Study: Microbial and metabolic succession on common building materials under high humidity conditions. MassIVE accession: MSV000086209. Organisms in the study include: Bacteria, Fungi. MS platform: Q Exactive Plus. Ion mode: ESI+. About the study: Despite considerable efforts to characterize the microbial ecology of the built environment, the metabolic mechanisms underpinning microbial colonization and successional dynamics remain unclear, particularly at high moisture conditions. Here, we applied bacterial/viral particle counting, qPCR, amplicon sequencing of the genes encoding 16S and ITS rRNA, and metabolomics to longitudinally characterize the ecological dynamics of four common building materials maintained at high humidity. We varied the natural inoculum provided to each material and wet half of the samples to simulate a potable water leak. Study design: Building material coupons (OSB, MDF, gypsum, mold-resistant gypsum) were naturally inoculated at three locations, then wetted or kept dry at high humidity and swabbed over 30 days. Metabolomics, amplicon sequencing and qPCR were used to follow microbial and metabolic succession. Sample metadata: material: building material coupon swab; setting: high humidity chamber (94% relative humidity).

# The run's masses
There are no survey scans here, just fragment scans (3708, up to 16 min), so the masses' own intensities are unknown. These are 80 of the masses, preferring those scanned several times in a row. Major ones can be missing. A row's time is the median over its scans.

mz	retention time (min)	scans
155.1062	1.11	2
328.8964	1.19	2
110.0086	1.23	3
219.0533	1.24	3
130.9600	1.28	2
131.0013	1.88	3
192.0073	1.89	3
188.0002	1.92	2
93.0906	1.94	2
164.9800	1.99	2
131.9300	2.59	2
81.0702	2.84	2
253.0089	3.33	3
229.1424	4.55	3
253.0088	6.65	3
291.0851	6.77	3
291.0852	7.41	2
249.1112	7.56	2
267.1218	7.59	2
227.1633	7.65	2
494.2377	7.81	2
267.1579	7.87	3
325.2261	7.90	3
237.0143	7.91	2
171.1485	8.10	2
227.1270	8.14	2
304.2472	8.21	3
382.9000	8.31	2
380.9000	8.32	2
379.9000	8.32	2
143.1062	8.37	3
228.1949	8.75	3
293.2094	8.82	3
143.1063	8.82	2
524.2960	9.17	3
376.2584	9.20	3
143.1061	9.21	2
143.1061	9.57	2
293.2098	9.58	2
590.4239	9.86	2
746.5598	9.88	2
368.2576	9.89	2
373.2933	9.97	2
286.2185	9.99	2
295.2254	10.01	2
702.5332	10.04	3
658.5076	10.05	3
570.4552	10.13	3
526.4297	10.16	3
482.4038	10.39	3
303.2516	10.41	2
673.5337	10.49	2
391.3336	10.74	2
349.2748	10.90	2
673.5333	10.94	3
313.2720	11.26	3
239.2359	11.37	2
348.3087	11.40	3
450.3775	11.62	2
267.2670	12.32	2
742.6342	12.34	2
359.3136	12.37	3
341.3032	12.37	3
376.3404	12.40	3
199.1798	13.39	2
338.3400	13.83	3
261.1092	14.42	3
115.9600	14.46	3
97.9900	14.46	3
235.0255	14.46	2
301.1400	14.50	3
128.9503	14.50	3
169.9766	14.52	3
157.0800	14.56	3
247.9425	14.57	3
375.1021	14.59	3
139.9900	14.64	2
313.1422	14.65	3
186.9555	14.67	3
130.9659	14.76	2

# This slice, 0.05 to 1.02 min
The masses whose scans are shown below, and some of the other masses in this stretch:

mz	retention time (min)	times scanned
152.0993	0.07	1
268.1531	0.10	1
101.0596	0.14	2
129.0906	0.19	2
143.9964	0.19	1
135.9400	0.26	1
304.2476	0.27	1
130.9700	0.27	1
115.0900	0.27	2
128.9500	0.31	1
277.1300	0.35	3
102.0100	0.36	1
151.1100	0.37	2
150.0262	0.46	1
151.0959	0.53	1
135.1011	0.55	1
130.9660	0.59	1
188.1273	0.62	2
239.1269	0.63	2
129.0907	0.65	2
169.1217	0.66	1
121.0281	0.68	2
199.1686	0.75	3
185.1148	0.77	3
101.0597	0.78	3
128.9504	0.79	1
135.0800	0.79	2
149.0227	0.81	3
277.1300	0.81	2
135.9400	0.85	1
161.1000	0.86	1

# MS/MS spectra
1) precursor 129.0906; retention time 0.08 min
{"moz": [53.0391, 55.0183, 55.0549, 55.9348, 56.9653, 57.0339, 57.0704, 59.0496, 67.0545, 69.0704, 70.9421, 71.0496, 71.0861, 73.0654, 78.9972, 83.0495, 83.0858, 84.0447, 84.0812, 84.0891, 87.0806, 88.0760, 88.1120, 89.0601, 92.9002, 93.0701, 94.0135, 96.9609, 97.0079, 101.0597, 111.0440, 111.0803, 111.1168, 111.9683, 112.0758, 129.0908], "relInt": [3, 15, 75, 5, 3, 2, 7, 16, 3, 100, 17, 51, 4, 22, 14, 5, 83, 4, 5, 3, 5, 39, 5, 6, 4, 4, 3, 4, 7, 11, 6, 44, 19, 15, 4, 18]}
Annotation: Likely formula C7H12O2 ([M+H]+, ion C7H13O2+). Confidence 0.92.
Annotated peaks:
129.0908 C7H13O2+ (precursor)
111.0803 C7H11O+ (H2O lost)
101.0597 C5H9O2+ (C2H4 lost)
93.0701 C7H9+ (2 H2O lost)
87.0806 C5H11O+ (C2H2O lost)
83.0858 C6H11+ (CH2O2 lost)
83.0495 C5H7O+ (C2H6O lost)
73.0654 C4H9O+ (C3H4O lost)
71.0496 C4H7O+ (C3H6O lost)
69.0704 C5H9+ (C2H4O2 lost)
59.0496 C3H7O+ (C4H6O lost)
57.0704 C4H9+ (C3H4O2 lost)
55.0549 C4H7+ (C3H6O2 lost)
55.0183 C3H3O+ (C4H10O lost)

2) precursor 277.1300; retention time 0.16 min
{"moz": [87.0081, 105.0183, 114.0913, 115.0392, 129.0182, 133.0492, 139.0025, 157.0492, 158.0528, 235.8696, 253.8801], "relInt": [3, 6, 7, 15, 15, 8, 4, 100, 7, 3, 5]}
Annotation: Triethyl citrate, CCOC(=O)CC(O)(CC(=O)OCC)C(=O)OCC; C12H20O7, [M+H]+. No standard was run. Confidence 0.93. Likely class: Carboxylic acids and derivatives.
Structure candidates for C12H20O7 [M+H]+, most likely first:
Triethyl citrate, CCOC(=O)CC(O)(CC(=O)OCC)C(=O)OCC, p=93%
something else, p=7%
Annotated peaks:
157.0492 C7H9O4+
133.0492 C5H9O4+
129.0182 C5H5O4+
115.0392 C5H7O3+
105.0183 C3H5O4+

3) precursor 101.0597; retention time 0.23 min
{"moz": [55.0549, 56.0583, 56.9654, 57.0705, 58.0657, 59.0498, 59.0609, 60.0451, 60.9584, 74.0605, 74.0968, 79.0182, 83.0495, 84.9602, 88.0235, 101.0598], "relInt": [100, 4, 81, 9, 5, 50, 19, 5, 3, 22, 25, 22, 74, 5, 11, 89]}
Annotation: Likely formula C5H8O2 ([M+H]+, ion C5H9O2+). Confidence 0.95.
Structure candidates for C5H8O2 [M+H]+, most likely first:
Acetylacetone, CC(=O)CC(C)=O, p=9%
Gamma-Valerolactone, CC1CCC(=O)O1, p=4%
3,3-Dimethylacrylic acid, CC(C)=CC(=O)O, p=4%
Glutaraldehyde, O=CCCCC=O, p=4%
Tiglic acid, CC=C(C)C(=O)O, p=3%
something else, p=76%
Annotated peaks:
101.0598 C5H9O2+ (precursor)
83.0495 C5H7O+ (H2O lost)
59.0498 C3H7O+ (C2H2O lost)
57.0705 C4H9+ (CO2 lost)
55.0549 C4H7+ (CH2O2 lost)

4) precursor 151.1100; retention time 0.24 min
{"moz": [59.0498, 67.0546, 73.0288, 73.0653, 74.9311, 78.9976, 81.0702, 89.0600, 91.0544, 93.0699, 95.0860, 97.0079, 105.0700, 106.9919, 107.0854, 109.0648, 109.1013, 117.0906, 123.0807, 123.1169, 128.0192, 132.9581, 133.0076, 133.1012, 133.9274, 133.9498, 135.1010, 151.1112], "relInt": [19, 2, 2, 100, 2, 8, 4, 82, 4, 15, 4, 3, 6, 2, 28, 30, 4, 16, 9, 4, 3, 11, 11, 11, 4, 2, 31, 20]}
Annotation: The ion is C10H15O+. Confidence 0.92.
Annotated peaks:
151.1112 C10H15O+ (precursor)
133.1012 C10H13+ (H2O lost)
123.1169 C9H15+ (CO lost)
123.0807 C8H11O+ (C2H4 lost)
109.0648 C7H9O+ (C3H6 lost)
107.0854 C8H11+ (C2H4O lost)
105.0700 C8H9+ (C2H6O lost)
93.0699 C7H9+ (C3H6O lost)
91.0544 C7H7+ (C3H8O lost)
81.0702 C6H9+ (C4H6O lost)
73.0653 C4H9O+ (C6H6 lost)
59.0498 C3H7O+ (C7H8 lost)

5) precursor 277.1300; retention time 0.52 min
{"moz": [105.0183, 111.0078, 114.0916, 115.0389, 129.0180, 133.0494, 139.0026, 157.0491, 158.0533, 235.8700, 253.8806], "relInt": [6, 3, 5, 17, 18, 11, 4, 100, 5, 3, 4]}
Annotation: Triethyl citrate, CCOC(=O)CC(O)(CC(=O)OCC)C(=O)OCC; C12H20O7, [M+H]+. No standard was run. Confidence 0.93. Likely class: Carboxylic acids and derivatives.
Structure candidates for C12H20O7 [M+H]+, most likely first:
Triethyl citrate, CCOC(=O)CC(O)(CC(=O)OCC)C(=O)OCC, p=93%
something else, p=7%
Annotated peaks:
157.0491 C7H9O4+
133.0494 C5H9O4+
129.0180 C5H5O4+
115.0389 C5H7O3+
105.0183 C3H5O4+

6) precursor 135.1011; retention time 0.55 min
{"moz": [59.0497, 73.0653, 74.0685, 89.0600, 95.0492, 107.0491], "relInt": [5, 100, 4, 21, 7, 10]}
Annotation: The ion is C6H15O3+. Confidence 1.00. Likely class: Organooxygen compounds. Possibly formed in the source.
Annotated peaks:
89.0600 C4H9O2+ (C2H6O lost)
73.0653 C4H9O+ (C2H6O2 lost)
59.0497 C3H7O+ (C3H8O2 lost)

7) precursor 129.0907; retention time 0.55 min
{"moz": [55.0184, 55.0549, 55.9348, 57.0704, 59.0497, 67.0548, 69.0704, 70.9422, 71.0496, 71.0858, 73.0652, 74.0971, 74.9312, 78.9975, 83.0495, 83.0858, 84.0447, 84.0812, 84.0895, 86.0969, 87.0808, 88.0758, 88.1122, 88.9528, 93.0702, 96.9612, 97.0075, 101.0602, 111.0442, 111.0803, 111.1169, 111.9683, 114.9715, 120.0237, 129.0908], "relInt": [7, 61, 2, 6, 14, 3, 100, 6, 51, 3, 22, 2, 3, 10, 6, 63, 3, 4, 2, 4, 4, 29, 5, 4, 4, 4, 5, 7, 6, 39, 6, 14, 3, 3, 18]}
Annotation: Likely formula C7H12O2 ([M+H]+, ion C7H13O2+). Confidence 0.92.
Annotated peaks:
129.0908 C7H13O2+ (precursor)
111.0803 C7H11O+ (H2O lost)
101.0602 C5H9O2+ (C2H4 lost)
83.0858 C6H11+ (CH2O2 lost)
83.0495 C5H7O+ (C2H6O lost)
73.0652 C4H9O+ (C3H4O lost)
71.0496 C4H7O+ (C3H6O lost)
69.0704 C5H9+ (C2H4O2 lost)
59.0497 C3H7O+ (C4H6O lost)
57.0704 C4H9+ (C3H4O2 lost)
55.0549 C4H7+ (C3H6O2 lost)
55.0184 C3H3O+ (C4H10O lost)

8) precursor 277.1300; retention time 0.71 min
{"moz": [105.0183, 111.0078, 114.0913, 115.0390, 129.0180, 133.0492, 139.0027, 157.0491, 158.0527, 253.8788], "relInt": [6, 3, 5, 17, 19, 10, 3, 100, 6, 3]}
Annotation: Triethyl citrate, CCOC(=O)CC(O)(CC(=O)OCC)C(=O)OCC; C12H20O7, [M+H]+. No standard was run. Confidence 0.94.
Structure candidates for C12H20O7 [M+H]+, most likely first:
Triethyl citrate, CCOC(=O)CC(O)(CC(=O)OCC)C(=O)OCC, p=94%
something else, p=6%
Annotated peaks:
157.0491 C7H9O4+
133.0492 C5H9O4+
129.0180 C5H5O4+
115.0390 C5H7O3+
105.0183 C3H5O4+

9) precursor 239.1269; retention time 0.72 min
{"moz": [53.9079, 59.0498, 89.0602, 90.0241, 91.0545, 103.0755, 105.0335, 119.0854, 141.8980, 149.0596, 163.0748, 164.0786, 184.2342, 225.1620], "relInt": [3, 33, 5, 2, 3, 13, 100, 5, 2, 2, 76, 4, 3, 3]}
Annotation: Likely formula C13H18O4 ([M+H]+, ion C13H19O4+). Confidence 0.99.
Structure candidates for C13H18O4 [M+H]+, most likely first:
2-[2-(2-methoxyethoxy)ethoxy]-1-phenylethanone, COCCOCCOCC(=O)c1ccccc1, p=14%
1-(2-hydroxypropoxy)propan-2-yl benzoate, CC(O)COCC(C)OC(=O)c1ccccc1, p=9%
something else, p=77%
Annotated peaks:
163.0748 C10H11O2+ (C3H8O2 lost)
119.0854 C9H11+
105.0335 C7H5O+
103.0755 C5H11O2+
89.0602 C4H9O2+
59.0498 C3H7O+

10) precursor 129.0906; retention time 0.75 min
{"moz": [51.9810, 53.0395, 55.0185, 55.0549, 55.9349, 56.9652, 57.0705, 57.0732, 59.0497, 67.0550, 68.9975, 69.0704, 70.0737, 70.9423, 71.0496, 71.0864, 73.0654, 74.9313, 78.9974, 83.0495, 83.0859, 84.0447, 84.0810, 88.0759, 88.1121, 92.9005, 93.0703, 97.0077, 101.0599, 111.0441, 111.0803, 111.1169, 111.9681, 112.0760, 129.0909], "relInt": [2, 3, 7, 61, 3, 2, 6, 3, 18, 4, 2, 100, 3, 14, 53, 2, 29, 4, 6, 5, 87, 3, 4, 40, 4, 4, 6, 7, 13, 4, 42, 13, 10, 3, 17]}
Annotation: Likely formula C7H12O2 ([M+H]+, ion C7H13O2+). Confidence 0.92.
Annotated peaks:
129.0909 C7H13O2+ (precursor)
111.0803 C7H11O+ (H2O lost)
101.0599 C5H9O2+ (C2H4 lost)
93.0703 C7H9+ (2 H2O lost)
83.0859 C6H11+ (CH2O2 lost)
83.0495 C5H7O+ (C2H6O lost)
73.0654 C4H9O+ (C3H4O lost)
71.0496 C4H7O+ (C3H6O lost)
69.0704 C5H9+ (C2H4O2 lost)
59.0497 C3H7O+ (C4H6O lost)
57.0705 C4H9+ (C3H4O2 lost)
55.0549 C4H7+ (C3H6O2 lost)
55.0185 C3H3O+ (C4H10O lost)

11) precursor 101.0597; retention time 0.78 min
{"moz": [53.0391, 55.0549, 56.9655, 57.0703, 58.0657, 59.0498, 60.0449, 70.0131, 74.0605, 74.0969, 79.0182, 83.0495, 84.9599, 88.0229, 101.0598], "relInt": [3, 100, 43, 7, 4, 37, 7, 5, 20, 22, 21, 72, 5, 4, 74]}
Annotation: Likely formula C5H8O2 ([M+H]+, ion C5H9O2+). Confidence 0.99.
Structure candidates for C5H8O2 [M+H]+, most likely first:
Acetylacetone, CC(=O)CC(C)=O, p=19%
4-Oxopentanal, CC(=O)CCC=O, p=10%
Glutaraldehyde, O=CCCCC=O, p=9%
something else, p=62%
Annotated peaks:
101.0598 C5H9O2+ (precursor)
83.0495 C5H7O+ (H2O lost)
59.0498 C3H7O+ (C2H2O lost)
57.0703 C4H9+ (CO2 lost)
55.0549 C4H7+ (CH2O2 lost)

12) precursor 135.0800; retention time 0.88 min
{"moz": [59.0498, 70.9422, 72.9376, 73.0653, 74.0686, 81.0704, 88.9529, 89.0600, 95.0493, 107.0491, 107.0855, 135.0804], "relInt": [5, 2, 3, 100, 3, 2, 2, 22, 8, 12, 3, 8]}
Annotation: The ion is C9H11O+.

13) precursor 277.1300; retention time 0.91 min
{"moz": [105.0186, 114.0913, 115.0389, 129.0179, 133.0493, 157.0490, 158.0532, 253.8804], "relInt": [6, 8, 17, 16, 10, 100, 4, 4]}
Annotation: Triethyl citrate, CCOC(=O)CC(O)(CC(=O)OCC)C(=O)OCC; C12H20O7, [M+H]+. No standard was run. Confidence 0.93.
Structure candidates for C12H20O7 [M+H]+, most likely first:
Triethyl citrate, CCOC(=O)CC(O)(CC(=O)OCC)C(=O)OCC, p=93%
something else, p=7%
Annotated peaks:
157.0490 C7H9O4+
133.0493 C5H9O4+
129.0179 C5H5O4+
115.0389 C5H7O3+
105.0186 C3H5O4+

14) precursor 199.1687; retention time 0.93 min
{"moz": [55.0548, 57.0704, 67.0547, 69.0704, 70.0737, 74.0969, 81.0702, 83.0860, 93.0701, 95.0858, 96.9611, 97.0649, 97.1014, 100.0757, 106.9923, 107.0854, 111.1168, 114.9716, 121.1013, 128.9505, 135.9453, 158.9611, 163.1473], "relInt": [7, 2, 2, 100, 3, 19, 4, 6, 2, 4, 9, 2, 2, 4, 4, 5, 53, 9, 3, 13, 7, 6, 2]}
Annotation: Likely formula C12H22O2 ([M+H]+, ion C12H23O2+). Confidence 0.90.
Annotated peaks:
111.1168 C8H15+ (C4H8O2 lost)
107.0854 C8H11+
95.0858 C7H11+
83.0860 C6H11+
81.0702 C6H9+
69.0704 C5H9+
55.0548 C4H7+

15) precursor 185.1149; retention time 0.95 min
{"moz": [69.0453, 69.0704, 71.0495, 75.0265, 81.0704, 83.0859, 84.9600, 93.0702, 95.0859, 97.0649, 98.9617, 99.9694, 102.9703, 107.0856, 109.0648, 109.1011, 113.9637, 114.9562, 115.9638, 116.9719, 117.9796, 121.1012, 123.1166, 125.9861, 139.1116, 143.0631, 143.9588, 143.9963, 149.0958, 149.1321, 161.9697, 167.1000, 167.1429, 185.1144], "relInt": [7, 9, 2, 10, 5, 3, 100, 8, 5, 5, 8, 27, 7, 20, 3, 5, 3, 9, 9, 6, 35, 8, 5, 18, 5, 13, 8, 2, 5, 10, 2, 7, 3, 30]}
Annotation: The ion is C10H17O3+. Another ion of the same compound would help confirm this. Much of the strong signal is not assigned to this ion.

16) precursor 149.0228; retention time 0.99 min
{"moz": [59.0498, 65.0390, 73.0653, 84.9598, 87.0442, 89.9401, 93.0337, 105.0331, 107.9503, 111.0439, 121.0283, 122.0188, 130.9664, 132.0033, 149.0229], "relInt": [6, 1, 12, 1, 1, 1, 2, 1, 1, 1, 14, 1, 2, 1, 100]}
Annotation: The ion is C8H5O3+. A better scan would help confirm this.

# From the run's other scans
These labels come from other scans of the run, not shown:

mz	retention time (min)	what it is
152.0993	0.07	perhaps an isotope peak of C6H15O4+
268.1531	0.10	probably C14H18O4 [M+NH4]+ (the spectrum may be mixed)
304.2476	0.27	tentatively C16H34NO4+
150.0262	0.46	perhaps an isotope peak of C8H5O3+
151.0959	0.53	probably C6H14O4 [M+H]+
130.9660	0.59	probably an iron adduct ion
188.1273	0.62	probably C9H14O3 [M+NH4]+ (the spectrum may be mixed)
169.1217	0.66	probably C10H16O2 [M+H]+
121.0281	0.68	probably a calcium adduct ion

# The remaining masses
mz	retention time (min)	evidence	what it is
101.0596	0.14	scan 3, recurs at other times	probably C5H8O2 [M+H]+ (perhaps background, or a peak's tail)
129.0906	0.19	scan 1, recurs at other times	probably C7H12O2 [M+H]+ (perhaps background, or a peak's tail)
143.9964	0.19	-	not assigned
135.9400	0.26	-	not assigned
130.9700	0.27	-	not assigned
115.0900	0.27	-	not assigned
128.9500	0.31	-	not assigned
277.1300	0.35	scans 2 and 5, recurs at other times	Triethyl citrate, C12H20O7 [M+H]+, usually a lab contaminant (perhaps background, or a peak's tail)
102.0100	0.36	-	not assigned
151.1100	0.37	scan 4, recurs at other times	C10H15O+ (perhaps background, or a peak's tail)
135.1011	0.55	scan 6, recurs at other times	C6H15O3+ (perhaps background, or a peak's tail)
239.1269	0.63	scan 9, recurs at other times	probably C13H18O4 [M+H]+ (perhaps background, or a peak's tail)
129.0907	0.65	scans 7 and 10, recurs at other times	probably C7H12O2 [M+H]+ (perhaps background, or a peak's tail)
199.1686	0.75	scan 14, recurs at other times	probably C12H22O2 [M+H]+ (perhaps background, or a peak's tail)
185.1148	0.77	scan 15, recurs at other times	probably C10H17O3+ (the spectrum may be mixed) (perhaps background, or a peak's tail)
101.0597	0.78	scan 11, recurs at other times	probably C5H8O2 [M+H]+ (perhaps background, or a peak's tail)
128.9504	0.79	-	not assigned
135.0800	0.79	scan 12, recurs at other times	probably C9H11O+ (perhaps background, or a peak's tail)
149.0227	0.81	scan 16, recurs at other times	probably C8H5O3+ (perhaps background, or a peak's tail)
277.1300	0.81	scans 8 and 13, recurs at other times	Triethyl citrate, C12H20O7 [M+H]+, usually a lab contaminant (perhaps background, or a peak's tail)
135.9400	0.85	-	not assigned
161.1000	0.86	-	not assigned